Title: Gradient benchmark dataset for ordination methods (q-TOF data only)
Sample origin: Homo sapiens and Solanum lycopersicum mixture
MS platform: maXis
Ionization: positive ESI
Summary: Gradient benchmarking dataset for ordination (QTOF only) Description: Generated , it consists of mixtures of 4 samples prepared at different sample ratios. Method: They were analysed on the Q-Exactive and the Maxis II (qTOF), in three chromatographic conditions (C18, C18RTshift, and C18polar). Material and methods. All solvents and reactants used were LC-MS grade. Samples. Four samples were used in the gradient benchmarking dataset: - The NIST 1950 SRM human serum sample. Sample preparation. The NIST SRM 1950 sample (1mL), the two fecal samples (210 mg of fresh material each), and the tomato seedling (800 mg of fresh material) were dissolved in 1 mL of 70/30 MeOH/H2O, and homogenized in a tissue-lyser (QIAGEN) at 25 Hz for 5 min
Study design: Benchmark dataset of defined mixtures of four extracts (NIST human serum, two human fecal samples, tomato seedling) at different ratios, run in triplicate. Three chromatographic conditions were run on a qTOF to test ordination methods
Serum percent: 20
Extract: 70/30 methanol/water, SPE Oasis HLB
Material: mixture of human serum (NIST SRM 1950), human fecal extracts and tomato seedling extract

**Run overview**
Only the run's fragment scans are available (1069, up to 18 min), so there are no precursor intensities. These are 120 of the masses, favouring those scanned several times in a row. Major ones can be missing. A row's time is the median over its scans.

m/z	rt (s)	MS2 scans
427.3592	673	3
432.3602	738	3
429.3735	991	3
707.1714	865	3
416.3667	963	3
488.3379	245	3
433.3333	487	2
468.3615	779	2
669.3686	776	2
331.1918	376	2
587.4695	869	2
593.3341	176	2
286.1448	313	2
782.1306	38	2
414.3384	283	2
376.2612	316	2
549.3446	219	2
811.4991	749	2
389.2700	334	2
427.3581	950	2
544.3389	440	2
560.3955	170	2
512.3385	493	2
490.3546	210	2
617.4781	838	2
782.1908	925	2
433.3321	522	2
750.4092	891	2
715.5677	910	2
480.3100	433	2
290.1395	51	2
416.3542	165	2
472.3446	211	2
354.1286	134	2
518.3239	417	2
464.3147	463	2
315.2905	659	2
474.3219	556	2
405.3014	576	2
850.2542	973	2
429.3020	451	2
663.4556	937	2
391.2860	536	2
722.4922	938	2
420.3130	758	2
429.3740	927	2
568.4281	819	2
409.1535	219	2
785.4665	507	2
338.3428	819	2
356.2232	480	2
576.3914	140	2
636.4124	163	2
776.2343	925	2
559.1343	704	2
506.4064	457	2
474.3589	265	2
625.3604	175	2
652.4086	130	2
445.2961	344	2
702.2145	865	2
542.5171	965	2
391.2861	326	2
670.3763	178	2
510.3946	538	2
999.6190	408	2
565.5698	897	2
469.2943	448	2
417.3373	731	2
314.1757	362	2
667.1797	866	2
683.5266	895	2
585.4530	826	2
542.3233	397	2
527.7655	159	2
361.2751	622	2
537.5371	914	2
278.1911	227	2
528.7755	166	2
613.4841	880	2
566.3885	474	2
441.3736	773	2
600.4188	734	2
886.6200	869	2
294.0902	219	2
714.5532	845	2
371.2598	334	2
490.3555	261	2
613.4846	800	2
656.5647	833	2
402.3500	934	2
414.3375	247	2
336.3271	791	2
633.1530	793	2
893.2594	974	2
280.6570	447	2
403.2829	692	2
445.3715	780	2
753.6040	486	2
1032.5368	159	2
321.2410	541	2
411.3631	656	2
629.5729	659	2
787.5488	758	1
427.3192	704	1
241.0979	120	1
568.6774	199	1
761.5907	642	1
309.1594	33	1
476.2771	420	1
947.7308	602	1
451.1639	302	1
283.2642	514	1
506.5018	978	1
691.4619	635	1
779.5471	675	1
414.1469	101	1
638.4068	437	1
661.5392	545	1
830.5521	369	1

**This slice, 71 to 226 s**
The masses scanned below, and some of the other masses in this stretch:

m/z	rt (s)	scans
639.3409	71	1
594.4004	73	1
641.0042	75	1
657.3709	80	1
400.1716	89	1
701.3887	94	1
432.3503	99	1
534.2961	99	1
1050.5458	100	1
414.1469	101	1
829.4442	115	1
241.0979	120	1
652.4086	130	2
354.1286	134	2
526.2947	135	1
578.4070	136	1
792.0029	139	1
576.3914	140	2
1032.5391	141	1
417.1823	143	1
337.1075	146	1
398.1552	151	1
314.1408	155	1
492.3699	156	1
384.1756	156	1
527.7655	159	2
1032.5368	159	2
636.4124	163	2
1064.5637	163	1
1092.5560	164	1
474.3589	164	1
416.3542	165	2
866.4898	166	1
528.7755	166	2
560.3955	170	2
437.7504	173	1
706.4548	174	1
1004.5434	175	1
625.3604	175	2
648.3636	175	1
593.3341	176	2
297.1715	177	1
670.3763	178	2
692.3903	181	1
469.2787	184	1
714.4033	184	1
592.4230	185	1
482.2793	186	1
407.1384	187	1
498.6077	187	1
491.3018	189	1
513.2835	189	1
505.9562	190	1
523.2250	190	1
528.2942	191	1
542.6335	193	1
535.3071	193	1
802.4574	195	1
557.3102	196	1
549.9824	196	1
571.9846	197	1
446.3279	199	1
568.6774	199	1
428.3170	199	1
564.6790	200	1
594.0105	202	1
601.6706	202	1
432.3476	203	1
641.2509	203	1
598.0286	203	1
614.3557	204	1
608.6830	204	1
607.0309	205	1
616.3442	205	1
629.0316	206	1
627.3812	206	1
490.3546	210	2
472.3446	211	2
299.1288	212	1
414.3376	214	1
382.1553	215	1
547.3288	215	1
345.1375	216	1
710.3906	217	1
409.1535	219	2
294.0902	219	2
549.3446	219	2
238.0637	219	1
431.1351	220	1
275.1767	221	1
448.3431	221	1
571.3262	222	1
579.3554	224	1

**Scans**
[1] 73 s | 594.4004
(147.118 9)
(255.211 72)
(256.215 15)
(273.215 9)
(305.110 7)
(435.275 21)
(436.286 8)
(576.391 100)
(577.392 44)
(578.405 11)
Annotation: Tentative composition C33H56NO8+. This scan alone may not settle the call. (p = 0.90).
Annotated peaks: 576.391 C33H54NO7+ loss of H2O | 435.275 C25H39O6+ | 255.211 C19H27+ | 147.118 C11H15+

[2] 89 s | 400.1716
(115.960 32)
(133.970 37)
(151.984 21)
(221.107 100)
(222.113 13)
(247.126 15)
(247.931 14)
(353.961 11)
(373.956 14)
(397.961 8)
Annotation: [M+H]+ of C21H25N3O3S; probably Quetiapine Sulfoxide, [O-][S+]1c2ccccc2N=C(N2CCN(CCOCCO)CC2)c2ccccc21 or a near isomer. (p = 0.88). Likely class: Benzothiazepines.
Annotated peaks: 247.126 C14H19N2S+ | 221.107 C15H13N2+
Candidates for C21H25N3O3S [M+H]+, with the chance of each: Quetiapine Sulfoxide, [O-][S+]1c2ccccc2N=C(N2CCN(CCOCCO)CC2)c2ccccc21 (0.44) | [O-][N+]1(CCOCCO)CCN(C2=Nc3ccccc3Sc3ccccc32)CC1 (0.07) | none of these (0.49)

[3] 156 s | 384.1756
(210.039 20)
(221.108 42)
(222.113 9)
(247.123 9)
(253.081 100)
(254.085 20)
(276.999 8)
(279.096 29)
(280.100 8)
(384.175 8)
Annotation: [M+H]+ of C21H25N3O2S; best candidate, uncertain: Quetiapine, OCCOCCN1CCN(C2=Nc3ccccc3Sc3ccccc32)CC1. (p = 0.58). Likely class: Benzothiazepines.
Annotated peaks: 384.175 precursor | 279.096 C17H15N2S+ | 253.081 C15H13N2S+ | 247.123 C17H15N2+ | 221.108 C15H13N2+
Candidates for C21H25N3O2S [M+H]+, with the chance of each: Quetiapine, OCCOCCN1CCN(C2=Nc3ccccc3Sc3ccccc32)CC1 (0.58) | none of these (0.42)

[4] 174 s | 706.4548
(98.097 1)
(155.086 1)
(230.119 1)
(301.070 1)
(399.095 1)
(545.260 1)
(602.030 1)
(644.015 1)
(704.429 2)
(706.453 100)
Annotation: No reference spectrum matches. No confident formula. Small ions: 155.086 C12H11+, 98.097 C6H12N+.

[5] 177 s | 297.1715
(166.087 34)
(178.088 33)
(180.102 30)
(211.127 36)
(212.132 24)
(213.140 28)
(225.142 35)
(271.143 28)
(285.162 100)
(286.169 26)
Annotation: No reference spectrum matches. No confident formula.

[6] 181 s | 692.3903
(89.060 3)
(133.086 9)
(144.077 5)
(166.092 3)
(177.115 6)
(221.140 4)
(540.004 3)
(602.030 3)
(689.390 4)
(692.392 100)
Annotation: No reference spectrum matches. No confident formula. Small ions: 133.086 C6H13O3+, 89.060 C4H9O2+. Often a marker: 133.086 (polyethylene glycol unit), 89.060 (polyethylene glycol unit); isomers are possible.

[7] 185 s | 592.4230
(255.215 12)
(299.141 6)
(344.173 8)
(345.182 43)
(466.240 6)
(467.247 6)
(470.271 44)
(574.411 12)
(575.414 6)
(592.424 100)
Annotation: C34H58NO7+; most likely C34H57NO7 as [M+H]+. No structure assigned.

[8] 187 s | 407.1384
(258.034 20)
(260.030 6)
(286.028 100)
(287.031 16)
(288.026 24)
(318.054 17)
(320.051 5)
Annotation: [M+H]+ of C20H23ClN2O5: Amlodipine metabolite M9, CCOC(=O)c1c(COCCN)nc(C)c(C(=O)OC)c1-c1ccccc1Cl. Some main peaks are unassigned, so the spectrum may be mixed.

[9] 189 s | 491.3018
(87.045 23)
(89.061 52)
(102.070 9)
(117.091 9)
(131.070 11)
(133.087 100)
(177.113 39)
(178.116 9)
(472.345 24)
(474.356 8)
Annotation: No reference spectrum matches. No confident formula. Small ions: 133.087 C6H13O3+, 117.091 C6H13O2+, 87.045 C4H7O2+. Often a marker: 133.087 (polyethylene glycol unit); isomers are possible.

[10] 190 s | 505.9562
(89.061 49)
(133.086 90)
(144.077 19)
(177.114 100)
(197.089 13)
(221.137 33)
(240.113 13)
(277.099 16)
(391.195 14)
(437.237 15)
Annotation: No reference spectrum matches. No confident formula. Small ions: 144.077 C5H10N3O2+, 133.086 C6H13O3+. Often a marker: 133.086 (polyethylene glycol unit); isomers are possible.

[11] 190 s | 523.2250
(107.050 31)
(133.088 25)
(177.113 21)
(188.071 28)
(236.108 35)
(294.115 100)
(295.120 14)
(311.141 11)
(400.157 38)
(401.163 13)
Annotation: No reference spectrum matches. No confident formula. Small ions: 107.050 C7H7O+.

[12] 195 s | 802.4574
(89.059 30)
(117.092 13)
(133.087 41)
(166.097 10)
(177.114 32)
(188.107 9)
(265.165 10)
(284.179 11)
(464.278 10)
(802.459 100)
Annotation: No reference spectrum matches. No confident formula. Small ions: 166.097 C8H12N3O+, 133.087 C6H13O3+, 89.059 C4H9O2+. Often a marker: 133.087 (polyethylene glycol unit), 89.059 (polyethylene glycol unit); isomers are possible.

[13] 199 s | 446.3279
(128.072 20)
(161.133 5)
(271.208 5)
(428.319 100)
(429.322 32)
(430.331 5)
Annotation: Composition C27H44NO4+; not identified further. This scan alone may not settle the call.

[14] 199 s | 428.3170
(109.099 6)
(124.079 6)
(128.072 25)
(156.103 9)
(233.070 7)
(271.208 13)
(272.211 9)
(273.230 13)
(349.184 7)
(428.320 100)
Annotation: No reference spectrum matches. No confident formula. Small ions: 128.072 C6H10NO2+.

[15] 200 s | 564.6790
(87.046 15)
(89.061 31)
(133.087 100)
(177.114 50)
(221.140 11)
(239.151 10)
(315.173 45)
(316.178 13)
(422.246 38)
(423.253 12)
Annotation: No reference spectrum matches. No confident formula. Small ions: 133.087 C6H13O3+, 89.061 C4H9O2+. Often a marker: 133.087 (polyethylene glycol unit), 89.061 (polyethylene glycol unit); isomers are possible.

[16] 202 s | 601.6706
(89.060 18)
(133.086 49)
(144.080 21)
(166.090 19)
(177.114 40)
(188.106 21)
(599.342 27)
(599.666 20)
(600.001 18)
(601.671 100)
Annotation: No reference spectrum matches. No confident formula. Small ions: 144.080 C10H10N+, 89.060 C4H9O2+. Often a marker: 89.060 (polyethylene glycol unit); isomers are possible.

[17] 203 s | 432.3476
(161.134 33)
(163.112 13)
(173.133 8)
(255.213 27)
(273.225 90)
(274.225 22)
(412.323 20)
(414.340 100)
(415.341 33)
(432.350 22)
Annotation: Composition C27H46NO3+; not identified further. This scan alone may not settle the call.

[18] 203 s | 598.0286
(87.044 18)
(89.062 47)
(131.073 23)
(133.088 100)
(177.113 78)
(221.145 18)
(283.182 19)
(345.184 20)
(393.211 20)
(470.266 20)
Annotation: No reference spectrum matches. No confident formula. Small ions: 87.044 C4H7O2+.

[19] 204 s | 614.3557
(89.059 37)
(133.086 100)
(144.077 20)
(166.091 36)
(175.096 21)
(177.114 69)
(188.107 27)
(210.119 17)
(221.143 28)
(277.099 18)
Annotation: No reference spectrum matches. No confident formula. Small ions: 133.086 C6H13O3+, 89.059 C4H9O2+. Often a marker: 133.086 (polyethylene glycol unit), 89.059 (polyethylene glycol unit); isomers are possible.

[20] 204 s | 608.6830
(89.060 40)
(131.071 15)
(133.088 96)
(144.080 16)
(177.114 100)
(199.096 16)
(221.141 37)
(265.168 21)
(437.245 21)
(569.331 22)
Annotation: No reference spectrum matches. No confident formula. Small ions: 144.080 C10H10N+, 131.071 C6H11O3+, 89.060 C4H9O2+. Often a marker: 89.060 (polyethylene glycol unit); isomers are possible.

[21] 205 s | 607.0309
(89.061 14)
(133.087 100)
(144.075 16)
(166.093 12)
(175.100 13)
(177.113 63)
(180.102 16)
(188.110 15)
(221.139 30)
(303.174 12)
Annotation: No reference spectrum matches. No confident formula. Small ions: 133.087 C6H13O3+. Often a marker: 133.087 (polyethylene glycol unit); isomers are possible.

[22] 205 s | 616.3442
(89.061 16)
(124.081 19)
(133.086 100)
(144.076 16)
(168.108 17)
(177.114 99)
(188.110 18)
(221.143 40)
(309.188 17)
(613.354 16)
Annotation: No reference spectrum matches. No confident formula. Small ions: 133.086 C6H13O3+. Often a marker: 133.086 (polyethylene glycol unit); isomers are possible.

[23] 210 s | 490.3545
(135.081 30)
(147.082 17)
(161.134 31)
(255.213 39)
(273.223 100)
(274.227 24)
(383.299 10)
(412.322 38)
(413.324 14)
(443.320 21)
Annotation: Tentative composition C29H48NO5+. This ion alone may not settle the call.

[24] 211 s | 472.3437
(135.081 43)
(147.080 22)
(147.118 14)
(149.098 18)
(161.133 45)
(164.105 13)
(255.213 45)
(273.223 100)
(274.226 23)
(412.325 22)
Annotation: Composition C29H46NO4+; not identified further. This scan alone may not settle the call.

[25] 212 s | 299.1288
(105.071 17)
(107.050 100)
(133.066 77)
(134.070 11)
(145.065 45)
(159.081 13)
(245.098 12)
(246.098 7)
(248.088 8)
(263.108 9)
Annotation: Composition C18H19O4+; not identified further. (p = 1.00). Likely class: Furanoid lignans.
Annotated peaks: 263.108 C18H15O2+ loss of 2 H2O | 159.081 C11H11O+ | 145.065 C10H9O+ | 133.066 C9H9O+ | 105.071 C8H9+

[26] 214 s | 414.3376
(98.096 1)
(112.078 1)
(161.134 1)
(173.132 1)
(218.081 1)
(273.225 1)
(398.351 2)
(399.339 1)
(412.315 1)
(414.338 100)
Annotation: Tentative composition C27H44NO2+. This scan alone may not settle the call.

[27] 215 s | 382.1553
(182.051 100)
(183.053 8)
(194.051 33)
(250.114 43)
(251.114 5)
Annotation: [M+H]+ of C16H23N5O4S, probably CSc1nc(NCC=C(C)C)c2ncn(C3OC(CO)C(O)C3O)c2n1. (p = 0.74). Likely class: Purine nucleosides.
Annotated peaks: 251.114 C11H15N4O3+ | 194.051 C7H8N5S+ | 182.051 C8H10N2OS+•
Candidates for C16H23N5O4S [M+H]+, with the chance of each: CSc1nc(NCC=C(C)C)c2ncn(C3OC(CO)C(O)C3O)c2n1 (0.74) | none of these (0.26)

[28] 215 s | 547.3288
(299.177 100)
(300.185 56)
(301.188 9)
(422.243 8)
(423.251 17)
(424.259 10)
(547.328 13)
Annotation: C32H43N4O4+; most likely C32H42N4O4 as [M+H]+. No structure assigned. (p = 0.78).
Annotated peaks: 547.328 precursor | 424.259 C25H34N3O3+ | 423.251 C25H33N3O3+• | 422.243 C25H32N3O3+ | 300.185 C18H24N2O2+• | 299.177 C18H23N2O2+

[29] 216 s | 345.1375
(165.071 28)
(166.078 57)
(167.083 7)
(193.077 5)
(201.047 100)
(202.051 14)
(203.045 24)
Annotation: [M+H]+ of C19H21ClN2O2, probably De(carboxymethoxy) cetirizine acetic acid, O=C(O)CN1CCN(C(c2ccccc2)c2ccc(Cl)cc2)CC1. (p = 0.78). Likely class: Benzene and substituted derivatives.
Annotated peaks: 201.047 C13H10Cl+ (piece *C(c1ccccc1)c1ccc(Cl)cc1) | 166.078 C13H10+• | 165.071 C13H9+
Candidates for C19H21ClN2O2 [M+H]+, with the chance of each: De(carboxymethoxy) cetirizine acetic acid, O=C(O)CN1CCN(C(c2ccccc2)c2ccc(Cl)cc2)CC1 (0.78) | none of these (0.22)

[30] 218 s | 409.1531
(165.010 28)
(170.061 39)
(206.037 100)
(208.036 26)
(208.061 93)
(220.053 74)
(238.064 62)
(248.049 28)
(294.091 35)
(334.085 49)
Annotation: [M+H]+ of C20H25ClN2O5: amlodipine, CCOC(=O)C1=C(COCCN)NC(C)=C(C(=O)OC)C1c1ccccc1Cl. (p = 0.97).
Annotated peaks: 334.085 C17H17ClNO4+ (piece *C1=C(C(=O)OCC)C(c2ccccc2Cl)C(C(=O)OC)=C(C)N1) | 294.091 C15H17ClNO3+ | 248.049 C13H11ClNO2+ | 238.064 C12H13ClNO2+ | 220.053 C12H11ClNO+ | 208.061 C10H10NO4+ | 208.036 C7H11ClNO4+ | 206.037 C11H9ClNO+ | 170.061 C11H8NO+ | 165.010 C9H6ClO+
Candidates for C20H25ClN2O5 [M+H]+, with the chance of each: amlodipine, CCOC(=O)C1=C(COCCN)NC(C)=C(C(=O)OC)C1c1ccccc1Cl (0.97) | none of these (0.03)

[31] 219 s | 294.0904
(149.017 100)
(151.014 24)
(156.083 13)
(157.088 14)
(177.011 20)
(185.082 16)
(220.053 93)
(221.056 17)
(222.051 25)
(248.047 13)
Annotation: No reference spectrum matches. No confident formula. Neutral losses: C2H6O to 248.047.

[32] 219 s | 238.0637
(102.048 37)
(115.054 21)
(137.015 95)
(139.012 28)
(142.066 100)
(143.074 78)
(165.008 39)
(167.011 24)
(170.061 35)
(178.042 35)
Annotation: Tentative composition C13H13KNO+. This ion alone may not settle the call. Some main peaks are unassigned, so the spectrum may be mixed.

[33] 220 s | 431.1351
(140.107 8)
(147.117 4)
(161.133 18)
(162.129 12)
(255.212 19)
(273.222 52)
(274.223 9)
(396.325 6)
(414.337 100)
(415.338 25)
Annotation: Comes out with scan 30, and together they fit one molecule, C20H25ClN2O5, as [M+H]+ there and [M+Na]+ here. So this ion is probably C20H25ClN2NaO5+.

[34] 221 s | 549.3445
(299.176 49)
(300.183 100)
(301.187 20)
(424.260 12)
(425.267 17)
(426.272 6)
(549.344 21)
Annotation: C32H45N4O4+; most likely C32H44N4O4 as [M+H]+. No structure assigned. (p = 0.88). Likely class: Tetrapyrroles and derivatives. This scan alone may not settle the call.
Annotated peaks: 549.344 precursor | 424.260 C25H34N3O3+ | 300.183 C18H24N2O2+• | 299.176 C18H23N2O2+

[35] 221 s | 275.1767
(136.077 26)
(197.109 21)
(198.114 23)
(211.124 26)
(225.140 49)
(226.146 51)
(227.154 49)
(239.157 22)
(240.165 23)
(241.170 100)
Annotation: Likely calcium adduct ion: CaC13H28N2Na+. (p = 0.65)

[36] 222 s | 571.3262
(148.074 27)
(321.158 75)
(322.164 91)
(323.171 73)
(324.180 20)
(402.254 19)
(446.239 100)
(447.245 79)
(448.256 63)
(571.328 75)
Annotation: Comes out with scan 34, and together they fit one molecule, C32H44N4O4, as [M+H]+ there and [M+Na]+ here. That would make the ion C32H44N4NaO4+.
Annotated peaks: 571.328 precursor | 448.256 C25H35N3NaO3+ | 447.245 C31H31N2O+ | 323.171 C15H23N4O4+ | 322.164 C15H22N4O4+• | 321.158 C18H22N2NaO2+ | 148.074 C7H11NNaO+

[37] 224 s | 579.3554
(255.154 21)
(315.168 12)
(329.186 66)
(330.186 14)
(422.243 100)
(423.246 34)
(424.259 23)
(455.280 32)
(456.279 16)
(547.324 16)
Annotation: C33H47N4O5+; most likely C33H46N4O5 as [M+H]+. No structure assigned. (p = 0.70).
Annotated peaks: 456.279 C30H36N2O2+• | 455.280 C28H39O5+ | 424.259 C25H34N3O3+ | 422.243 C25H32N3O3+ | 330.186 C23H24NO+ | 329.186 C19H25N2O3+ | 315.168 C13H23N4O5+

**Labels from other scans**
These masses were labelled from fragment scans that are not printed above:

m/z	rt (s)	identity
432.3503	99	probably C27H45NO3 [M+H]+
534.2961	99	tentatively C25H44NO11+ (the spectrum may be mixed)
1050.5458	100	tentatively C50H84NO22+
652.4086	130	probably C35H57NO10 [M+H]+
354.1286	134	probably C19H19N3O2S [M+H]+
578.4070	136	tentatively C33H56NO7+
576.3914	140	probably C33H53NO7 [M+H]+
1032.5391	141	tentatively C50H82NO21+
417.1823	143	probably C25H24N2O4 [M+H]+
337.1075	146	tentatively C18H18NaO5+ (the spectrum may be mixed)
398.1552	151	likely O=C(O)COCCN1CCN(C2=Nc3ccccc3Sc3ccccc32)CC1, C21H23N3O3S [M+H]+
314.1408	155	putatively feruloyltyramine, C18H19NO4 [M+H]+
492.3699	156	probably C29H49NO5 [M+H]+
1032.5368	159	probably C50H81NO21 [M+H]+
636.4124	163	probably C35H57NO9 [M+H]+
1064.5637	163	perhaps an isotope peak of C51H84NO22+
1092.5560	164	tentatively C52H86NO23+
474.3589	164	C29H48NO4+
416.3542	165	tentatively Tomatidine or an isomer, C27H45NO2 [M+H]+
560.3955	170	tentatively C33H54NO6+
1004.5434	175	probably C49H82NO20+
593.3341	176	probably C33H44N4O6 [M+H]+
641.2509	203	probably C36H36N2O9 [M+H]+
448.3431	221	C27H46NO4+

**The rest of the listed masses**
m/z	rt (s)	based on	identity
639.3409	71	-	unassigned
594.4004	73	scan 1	tentatively C33H56NO8+
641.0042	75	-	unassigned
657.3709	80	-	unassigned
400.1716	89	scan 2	likely Quetiapine Sulfoxide or an isomer, C21H25N3O3S [M+H]+
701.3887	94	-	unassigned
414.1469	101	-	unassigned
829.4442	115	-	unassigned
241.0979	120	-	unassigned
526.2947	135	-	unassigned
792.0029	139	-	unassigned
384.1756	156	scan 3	tentatively Quetiapine, C21H25N3O2S [M+H]+
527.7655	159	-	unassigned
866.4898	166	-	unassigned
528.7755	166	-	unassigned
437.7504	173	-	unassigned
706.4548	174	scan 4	unassigned
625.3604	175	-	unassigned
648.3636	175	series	probably an ethoxylated polymer, in a series 44.026 Da apart in neutral mass
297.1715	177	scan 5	unassigned
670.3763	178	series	probably an ethoxylated polymer, in a series 44.026 Da apart in neutral mass
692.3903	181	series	probably an ethoxylated polymer, in a series 44.026 Da apart in neutral mass
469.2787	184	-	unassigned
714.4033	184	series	probably an ethoxylated polymer, in a series 44.026 Da apart in neutral mass
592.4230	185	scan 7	probably C34H57NO7 [M+H]+
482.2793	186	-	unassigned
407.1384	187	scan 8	likely Amlodipine metabolite M9, C20H23ClN2O5 [M+H]+ (the spectrum may be mixed)
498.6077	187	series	probably an ethoxylated polymer, in a series 44.026 Da apart in neutral mass
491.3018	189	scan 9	unassigned
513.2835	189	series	probably an ethoxylated polymer, in a series 44.026 Da apart in neutral mass
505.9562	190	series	probably an ethoxylated polymer, in a series 44.026 Da apart in neutral mass
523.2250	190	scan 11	unassigned
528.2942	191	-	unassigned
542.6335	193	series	probably an ethoxylated polymer, in a series 44.026 Da apart in neutral mass
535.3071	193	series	probably an ethoxylated polymer, in a series 44.026 Da apart in neutral mass
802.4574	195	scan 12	unassigned
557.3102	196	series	probably an ethoxylated polymer, in a series 44.026 Da apart in neutral mass
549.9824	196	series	probably an ethoxylated polymer, in a series 44.026 Da apart in neutral mass
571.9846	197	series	probably an ethoxylated polymer, in a series 44.026 Da apart in neutral mass
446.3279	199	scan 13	probably C27H44NO4+
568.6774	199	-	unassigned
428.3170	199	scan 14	unassigned
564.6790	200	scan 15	unassigned
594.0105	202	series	probably an ethoxylated polymer, in a series 44.026 Da apart in neutral mass
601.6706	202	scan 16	unassigned
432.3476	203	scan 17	probably C27H46NO3+
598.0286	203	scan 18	unassigned
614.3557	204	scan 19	unassigned
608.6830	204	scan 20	unassigned
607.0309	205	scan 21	unassigned
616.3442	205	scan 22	unassigned
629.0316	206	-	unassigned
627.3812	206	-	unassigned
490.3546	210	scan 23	tentatively C29H48NO5+
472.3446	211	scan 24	probably C29H46NO4+
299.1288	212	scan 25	C18H19O4+
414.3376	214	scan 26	tentatively C27H44NO2+
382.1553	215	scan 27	likely CSc1nc(NCC=C(C)C)c2ncn(C3OC(CO)C(O)C3O)c2n1, C16H23N5O4S [M+H]+
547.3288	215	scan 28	probably C32H42N4O4 [M+H]+
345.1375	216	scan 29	likely De(carboxymethoxy) cetirizine acetic acid, C19H21ClN2O2 [M+H]+
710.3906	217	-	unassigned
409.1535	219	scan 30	amlodipine, C20H25ClN2O5 [M+H]+
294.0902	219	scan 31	unassigned
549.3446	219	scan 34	probably C32H44N4O4 [M+H]+
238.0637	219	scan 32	tentatively C13H13KNO+ (the spectrum may be mixed)
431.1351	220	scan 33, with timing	probably [M+Na]+ of the molecule that gives 409.1535 (amlodipine)
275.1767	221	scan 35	probably a calcium adduct ion
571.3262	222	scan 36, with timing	probably [M+Na]+ of the molecule that gives 549.3446 (C32H44N4O4)
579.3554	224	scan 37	probably C33H46N4O5 [M+H]+

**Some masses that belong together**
- At 219 s, 2 masses probably come from one molecule, amlodipine (C20H25ClN2O5): 409.1535 [M+H]+ and 431.1351 [M+Na]+.
- At 219 s, 2 masses probably come from one molecule, C32H44N4O4: 549.3446 [M+H]+ and 571.3262 [M+Na]+.